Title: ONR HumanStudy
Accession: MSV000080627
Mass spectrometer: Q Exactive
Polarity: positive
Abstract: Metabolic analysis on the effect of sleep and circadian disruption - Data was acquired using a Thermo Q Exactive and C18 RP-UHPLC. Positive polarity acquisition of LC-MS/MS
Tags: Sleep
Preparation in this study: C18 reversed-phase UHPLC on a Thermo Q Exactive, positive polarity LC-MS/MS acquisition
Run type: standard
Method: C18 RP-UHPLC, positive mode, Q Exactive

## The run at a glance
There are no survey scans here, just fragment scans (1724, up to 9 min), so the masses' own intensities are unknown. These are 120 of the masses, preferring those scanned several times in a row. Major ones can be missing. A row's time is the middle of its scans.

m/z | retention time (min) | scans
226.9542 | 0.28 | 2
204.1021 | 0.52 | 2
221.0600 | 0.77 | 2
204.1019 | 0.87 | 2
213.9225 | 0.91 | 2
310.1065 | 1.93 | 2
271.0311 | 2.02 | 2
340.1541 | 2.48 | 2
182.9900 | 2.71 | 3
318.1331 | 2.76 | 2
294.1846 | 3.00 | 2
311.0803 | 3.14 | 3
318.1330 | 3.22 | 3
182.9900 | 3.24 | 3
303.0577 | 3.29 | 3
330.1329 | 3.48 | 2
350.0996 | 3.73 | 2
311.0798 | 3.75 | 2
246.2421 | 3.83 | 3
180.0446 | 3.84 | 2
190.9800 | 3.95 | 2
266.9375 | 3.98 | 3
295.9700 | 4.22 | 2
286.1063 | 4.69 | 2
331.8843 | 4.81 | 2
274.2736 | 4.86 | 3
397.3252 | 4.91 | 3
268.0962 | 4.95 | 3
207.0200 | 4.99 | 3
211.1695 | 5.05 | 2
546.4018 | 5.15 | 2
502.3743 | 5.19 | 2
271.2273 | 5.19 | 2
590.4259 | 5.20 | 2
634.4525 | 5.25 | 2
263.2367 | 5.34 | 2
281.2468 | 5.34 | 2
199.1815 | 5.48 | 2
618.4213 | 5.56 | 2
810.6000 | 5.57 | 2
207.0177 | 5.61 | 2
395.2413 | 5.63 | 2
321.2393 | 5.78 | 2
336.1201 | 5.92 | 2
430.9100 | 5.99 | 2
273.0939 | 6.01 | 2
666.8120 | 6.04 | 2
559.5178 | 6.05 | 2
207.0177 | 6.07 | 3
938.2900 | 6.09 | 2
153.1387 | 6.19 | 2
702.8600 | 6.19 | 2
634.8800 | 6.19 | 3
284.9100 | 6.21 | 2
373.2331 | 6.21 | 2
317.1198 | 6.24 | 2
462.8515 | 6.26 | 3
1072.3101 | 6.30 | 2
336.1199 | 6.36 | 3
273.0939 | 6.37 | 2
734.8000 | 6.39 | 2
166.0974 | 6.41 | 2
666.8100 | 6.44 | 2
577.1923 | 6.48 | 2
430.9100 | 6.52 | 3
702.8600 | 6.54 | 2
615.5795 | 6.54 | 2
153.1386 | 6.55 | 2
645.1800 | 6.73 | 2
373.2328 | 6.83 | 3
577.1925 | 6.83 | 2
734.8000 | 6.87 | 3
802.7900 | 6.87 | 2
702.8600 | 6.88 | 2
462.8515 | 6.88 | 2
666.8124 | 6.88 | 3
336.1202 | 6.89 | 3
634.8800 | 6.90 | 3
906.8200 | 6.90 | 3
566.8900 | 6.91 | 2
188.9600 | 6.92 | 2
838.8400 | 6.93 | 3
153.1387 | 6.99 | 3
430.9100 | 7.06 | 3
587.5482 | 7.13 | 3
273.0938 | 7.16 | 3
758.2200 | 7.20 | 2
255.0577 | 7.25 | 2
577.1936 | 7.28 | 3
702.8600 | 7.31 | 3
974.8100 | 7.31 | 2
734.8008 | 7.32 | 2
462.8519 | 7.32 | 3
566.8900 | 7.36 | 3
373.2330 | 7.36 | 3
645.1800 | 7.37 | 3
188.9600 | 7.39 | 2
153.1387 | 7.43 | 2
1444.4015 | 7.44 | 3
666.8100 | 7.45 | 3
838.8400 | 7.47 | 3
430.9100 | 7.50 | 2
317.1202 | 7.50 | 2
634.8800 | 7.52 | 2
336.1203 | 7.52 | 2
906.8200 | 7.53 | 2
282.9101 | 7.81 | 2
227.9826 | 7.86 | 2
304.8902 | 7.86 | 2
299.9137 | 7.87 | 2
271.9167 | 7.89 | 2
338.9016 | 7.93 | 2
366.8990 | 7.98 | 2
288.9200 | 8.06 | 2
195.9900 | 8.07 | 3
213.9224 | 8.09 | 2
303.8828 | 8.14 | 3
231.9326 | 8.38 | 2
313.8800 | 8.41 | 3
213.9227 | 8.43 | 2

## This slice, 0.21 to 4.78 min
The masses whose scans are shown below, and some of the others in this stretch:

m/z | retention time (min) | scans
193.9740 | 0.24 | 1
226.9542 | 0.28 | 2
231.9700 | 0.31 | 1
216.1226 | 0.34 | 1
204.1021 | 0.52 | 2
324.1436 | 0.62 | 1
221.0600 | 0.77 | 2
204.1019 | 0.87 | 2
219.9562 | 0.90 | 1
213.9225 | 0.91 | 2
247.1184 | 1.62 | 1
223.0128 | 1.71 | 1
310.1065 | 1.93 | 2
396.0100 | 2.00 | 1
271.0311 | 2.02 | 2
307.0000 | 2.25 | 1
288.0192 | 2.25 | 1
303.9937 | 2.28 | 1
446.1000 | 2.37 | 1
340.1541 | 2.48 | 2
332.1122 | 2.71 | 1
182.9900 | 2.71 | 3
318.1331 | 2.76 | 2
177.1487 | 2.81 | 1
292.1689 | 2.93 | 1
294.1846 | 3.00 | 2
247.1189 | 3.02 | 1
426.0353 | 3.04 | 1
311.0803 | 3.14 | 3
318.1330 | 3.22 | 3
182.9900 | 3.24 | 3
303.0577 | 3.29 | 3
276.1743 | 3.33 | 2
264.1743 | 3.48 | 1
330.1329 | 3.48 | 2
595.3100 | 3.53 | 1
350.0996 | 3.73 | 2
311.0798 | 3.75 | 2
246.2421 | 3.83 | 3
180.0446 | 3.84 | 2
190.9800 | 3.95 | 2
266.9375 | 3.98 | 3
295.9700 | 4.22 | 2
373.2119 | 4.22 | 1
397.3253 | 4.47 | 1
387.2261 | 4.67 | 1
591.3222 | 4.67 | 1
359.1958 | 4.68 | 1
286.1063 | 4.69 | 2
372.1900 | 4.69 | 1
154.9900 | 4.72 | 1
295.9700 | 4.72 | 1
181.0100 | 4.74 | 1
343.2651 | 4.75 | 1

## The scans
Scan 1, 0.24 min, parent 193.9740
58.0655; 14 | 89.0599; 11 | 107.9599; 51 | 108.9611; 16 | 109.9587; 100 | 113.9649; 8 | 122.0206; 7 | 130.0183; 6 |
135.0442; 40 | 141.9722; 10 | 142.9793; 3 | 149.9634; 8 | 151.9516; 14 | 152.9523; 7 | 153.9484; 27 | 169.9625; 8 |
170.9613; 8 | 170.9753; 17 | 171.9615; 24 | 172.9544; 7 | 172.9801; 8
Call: Reads as inorganic or metal-containing ion.

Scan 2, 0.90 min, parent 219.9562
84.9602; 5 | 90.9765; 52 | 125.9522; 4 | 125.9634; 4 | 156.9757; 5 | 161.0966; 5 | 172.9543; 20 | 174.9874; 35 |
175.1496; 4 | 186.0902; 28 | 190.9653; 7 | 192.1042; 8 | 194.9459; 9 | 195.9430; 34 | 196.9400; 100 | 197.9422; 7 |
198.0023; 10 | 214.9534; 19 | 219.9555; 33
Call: Reads as inorganic or metal-containing ion.

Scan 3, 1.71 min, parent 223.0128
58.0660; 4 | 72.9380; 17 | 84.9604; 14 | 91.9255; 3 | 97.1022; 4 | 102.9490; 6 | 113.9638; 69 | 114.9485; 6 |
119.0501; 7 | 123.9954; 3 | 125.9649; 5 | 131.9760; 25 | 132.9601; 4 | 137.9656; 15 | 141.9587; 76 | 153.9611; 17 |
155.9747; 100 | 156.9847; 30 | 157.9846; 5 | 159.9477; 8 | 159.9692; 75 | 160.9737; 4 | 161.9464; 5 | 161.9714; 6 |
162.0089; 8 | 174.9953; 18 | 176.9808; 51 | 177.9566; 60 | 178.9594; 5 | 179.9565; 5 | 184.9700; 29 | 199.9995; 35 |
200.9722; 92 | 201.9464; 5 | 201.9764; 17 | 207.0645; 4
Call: Reads as inorganic or metal-containing ion.

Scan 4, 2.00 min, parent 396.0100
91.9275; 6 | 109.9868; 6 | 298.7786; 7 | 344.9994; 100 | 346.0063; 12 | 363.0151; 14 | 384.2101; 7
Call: Ranked ion formulas (unconfirmed): C18H10N3O4S2+, score 0.12.

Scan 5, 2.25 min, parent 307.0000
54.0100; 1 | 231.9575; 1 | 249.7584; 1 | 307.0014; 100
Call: [M+Na]+ of C10H9ClN4O2S, probably Sulfachloropyridazine, Nc1ccc(S(=O)(=O)Nc2ccc(Cl)nn2)cc1. This ion alone may not settle the call.

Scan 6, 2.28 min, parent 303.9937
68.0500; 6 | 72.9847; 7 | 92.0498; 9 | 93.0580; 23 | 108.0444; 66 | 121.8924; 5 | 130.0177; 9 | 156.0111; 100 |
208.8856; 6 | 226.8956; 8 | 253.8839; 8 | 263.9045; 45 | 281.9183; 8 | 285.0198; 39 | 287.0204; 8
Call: No annotation.

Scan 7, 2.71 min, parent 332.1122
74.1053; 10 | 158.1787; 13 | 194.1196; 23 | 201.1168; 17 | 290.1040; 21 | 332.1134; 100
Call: Composition C17H18NO6+; not identified further. This scan alone may not settle the call.

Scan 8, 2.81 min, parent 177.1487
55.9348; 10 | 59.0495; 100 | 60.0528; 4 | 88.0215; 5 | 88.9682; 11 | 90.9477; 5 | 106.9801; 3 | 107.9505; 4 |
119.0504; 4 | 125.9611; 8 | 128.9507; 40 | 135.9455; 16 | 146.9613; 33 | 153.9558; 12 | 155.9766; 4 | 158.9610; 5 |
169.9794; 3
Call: Ion formula probably C9H21O3+. Much of the strong signal is not assigned to this ion.

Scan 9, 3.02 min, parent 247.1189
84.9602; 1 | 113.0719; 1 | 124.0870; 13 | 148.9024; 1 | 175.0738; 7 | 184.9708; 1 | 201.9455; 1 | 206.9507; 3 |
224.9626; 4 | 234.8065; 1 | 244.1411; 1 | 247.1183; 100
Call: Ranked ion formulas (unconfirmed): C12H15N4O2+, score 0.15.

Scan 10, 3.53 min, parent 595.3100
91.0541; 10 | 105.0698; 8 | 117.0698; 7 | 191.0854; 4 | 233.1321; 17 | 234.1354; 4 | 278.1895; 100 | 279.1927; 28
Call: Not annotated.

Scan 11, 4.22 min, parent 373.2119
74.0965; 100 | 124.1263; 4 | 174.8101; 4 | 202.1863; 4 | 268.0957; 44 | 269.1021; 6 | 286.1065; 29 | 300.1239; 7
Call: Ranked ion formulas (unconfirmed): C21H29N2O4+, score 0.37.

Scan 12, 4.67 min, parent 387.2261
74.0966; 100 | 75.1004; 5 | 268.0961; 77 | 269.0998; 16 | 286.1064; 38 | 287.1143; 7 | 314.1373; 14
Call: Ion C22H31N2O4+, likely [M+H]+ of C22H30N2O4; structure open.
Peaks: m/z 74.0966 C4H12N+; m/z 286.1064 C16H16NO4+ (loss of C6H15N); m/z 314.1373 C18H20NO4+ (loss of C4H11N)

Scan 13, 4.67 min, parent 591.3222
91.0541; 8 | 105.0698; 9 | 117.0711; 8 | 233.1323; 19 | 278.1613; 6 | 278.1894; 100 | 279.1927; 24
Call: Ion formula probably C38H43N2O4+.
Peaks: m/z 91.0541 C7H7+; m/z 105.0698 C8H9+; m/z 233.1323 C18H17+; m/z 278.1894 C20H24N+

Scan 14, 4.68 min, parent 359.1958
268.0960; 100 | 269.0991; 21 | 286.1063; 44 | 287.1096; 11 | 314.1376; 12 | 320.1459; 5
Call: Ion formula probably C20H27N2O4+. Much of the strong signal is not assigned to this ion.

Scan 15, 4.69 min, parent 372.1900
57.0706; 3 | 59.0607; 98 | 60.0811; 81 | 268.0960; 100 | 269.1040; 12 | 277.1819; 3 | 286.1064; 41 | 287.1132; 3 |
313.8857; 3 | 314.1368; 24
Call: Ranked ion formulas (unconfirmed): C20H26N3O4+, score 0.29.

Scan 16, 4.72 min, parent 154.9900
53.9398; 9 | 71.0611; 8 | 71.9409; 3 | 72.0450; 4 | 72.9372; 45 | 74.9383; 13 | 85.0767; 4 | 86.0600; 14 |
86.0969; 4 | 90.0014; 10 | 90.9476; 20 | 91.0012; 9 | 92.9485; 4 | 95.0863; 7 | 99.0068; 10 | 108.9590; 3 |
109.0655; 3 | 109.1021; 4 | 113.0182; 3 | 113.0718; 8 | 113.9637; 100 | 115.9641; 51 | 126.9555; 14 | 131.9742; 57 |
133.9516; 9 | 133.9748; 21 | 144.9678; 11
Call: Reads as inorganic or metal-containing ion.

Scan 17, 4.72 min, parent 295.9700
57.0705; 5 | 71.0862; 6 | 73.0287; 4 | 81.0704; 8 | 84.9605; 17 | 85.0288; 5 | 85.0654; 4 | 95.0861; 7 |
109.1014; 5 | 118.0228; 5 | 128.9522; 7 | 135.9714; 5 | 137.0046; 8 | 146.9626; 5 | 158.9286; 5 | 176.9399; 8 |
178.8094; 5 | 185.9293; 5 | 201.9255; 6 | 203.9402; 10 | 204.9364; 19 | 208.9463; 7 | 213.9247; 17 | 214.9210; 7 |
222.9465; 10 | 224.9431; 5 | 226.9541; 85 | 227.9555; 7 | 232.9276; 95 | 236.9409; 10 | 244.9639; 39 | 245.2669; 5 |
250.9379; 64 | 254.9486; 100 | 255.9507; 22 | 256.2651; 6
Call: Reads as inorganic or metal-containing ion.

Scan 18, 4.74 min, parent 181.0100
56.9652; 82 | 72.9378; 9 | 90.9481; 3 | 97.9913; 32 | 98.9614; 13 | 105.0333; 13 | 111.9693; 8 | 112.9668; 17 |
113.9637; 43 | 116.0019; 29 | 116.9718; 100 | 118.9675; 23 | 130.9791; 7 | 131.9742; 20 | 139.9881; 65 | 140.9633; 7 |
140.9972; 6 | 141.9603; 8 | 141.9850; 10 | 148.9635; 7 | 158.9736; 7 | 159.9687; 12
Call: Reads as inorganic or metal-containing ion.

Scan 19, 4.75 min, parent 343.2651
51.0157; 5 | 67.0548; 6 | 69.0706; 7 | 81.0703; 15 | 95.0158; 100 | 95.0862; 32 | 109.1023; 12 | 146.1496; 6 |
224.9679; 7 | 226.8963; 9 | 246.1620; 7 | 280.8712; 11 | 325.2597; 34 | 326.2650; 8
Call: Ion formula probably C20H39O2S+.
Peaks: m/z 67.0548 C5H7+; m/z 69.0706 C5H9+; m/z 81.0703 C6H9+; m/z 95.0158 C2H7O2S+; m/z 95.0862 C7H11+
Candidates for C20H38O2S [M+H]+, with the chance of each: CCCCCC=CCC=CCCCCCCCCS(=O)CCO (in silico) 16%; something else 84%

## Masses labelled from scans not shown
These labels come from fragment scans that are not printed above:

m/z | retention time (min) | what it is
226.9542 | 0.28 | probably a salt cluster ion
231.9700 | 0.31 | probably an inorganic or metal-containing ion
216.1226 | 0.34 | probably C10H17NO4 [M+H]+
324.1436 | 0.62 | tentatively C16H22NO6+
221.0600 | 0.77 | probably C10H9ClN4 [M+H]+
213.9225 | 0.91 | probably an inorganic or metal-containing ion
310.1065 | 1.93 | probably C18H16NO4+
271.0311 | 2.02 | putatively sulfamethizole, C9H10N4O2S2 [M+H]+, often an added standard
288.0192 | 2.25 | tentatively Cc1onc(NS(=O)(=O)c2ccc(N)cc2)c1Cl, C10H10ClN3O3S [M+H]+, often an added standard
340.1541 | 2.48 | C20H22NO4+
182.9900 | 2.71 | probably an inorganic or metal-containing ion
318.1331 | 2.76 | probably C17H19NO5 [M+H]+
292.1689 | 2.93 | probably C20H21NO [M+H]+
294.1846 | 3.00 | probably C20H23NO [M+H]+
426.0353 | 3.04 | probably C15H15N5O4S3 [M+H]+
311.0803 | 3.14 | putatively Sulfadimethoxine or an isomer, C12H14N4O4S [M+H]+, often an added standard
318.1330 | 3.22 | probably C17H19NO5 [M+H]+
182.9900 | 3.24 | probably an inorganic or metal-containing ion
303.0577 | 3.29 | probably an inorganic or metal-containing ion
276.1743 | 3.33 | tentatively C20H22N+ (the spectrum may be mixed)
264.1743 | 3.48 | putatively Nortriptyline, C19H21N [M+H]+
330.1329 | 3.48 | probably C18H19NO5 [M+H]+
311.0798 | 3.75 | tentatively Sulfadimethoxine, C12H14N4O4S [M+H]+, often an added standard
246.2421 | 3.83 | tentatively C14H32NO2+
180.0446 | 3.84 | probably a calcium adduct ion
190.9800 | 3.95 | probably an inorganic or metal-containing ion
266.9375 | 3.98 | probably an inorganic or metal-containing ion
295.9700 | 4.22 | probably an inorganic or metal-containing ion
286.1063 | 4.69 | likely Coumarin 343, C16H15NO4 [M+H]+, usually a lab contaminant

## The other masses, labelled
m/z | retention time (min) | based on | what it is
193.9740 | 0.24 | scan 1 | probably an inorganic or metal-containing ion
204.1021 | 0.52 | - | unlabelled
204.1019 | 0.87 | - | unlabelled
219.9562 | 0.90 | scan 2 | probably an inorganic or metal-containing ion
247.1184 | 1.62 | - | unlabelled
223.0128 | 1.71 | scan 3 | probably an inorganic or metal-containing ion
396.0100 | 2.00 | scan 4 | unlabelled
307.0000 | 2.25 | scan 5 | likely Sulfachloropyridazine, C10H9ClN4O2S [M+Na]+, often an added standard
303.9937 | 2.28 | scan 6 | unlabelled
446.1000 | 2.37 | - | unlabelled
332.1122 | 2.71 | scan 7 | probably C17H18NO6+
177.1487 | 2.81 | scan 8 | tentatively C9H21O3+ (the spectrum may be mixed)
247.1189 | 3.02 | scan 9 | unlabelled
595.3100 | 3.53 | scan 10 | unlabelled
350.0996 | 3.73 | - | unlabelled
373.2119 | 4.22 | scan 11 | unlabelled
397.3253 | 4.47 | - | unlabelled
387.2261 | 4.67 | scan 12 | probably C22H30N2O4 [M+H]+
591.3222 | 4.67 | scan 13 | tentatively C38H43N2O4+
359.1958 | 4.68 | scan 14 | tentatively C20H27N2O4+ (the spectrum may be mixed)
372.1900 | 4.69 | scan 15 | unlabelled
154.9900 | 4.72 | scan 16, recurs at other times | probably an inorganic or metal-containing ion (perhaps background, or a peak's tail)
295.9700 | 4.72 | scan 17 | probably an inorganic or metal-containing ion
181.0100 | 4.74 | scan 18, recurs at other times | probably an inorganic or metal-containing ion (perhaps background, or a peak's tail)
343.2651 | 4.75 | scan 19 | tentatively C20H39O2S+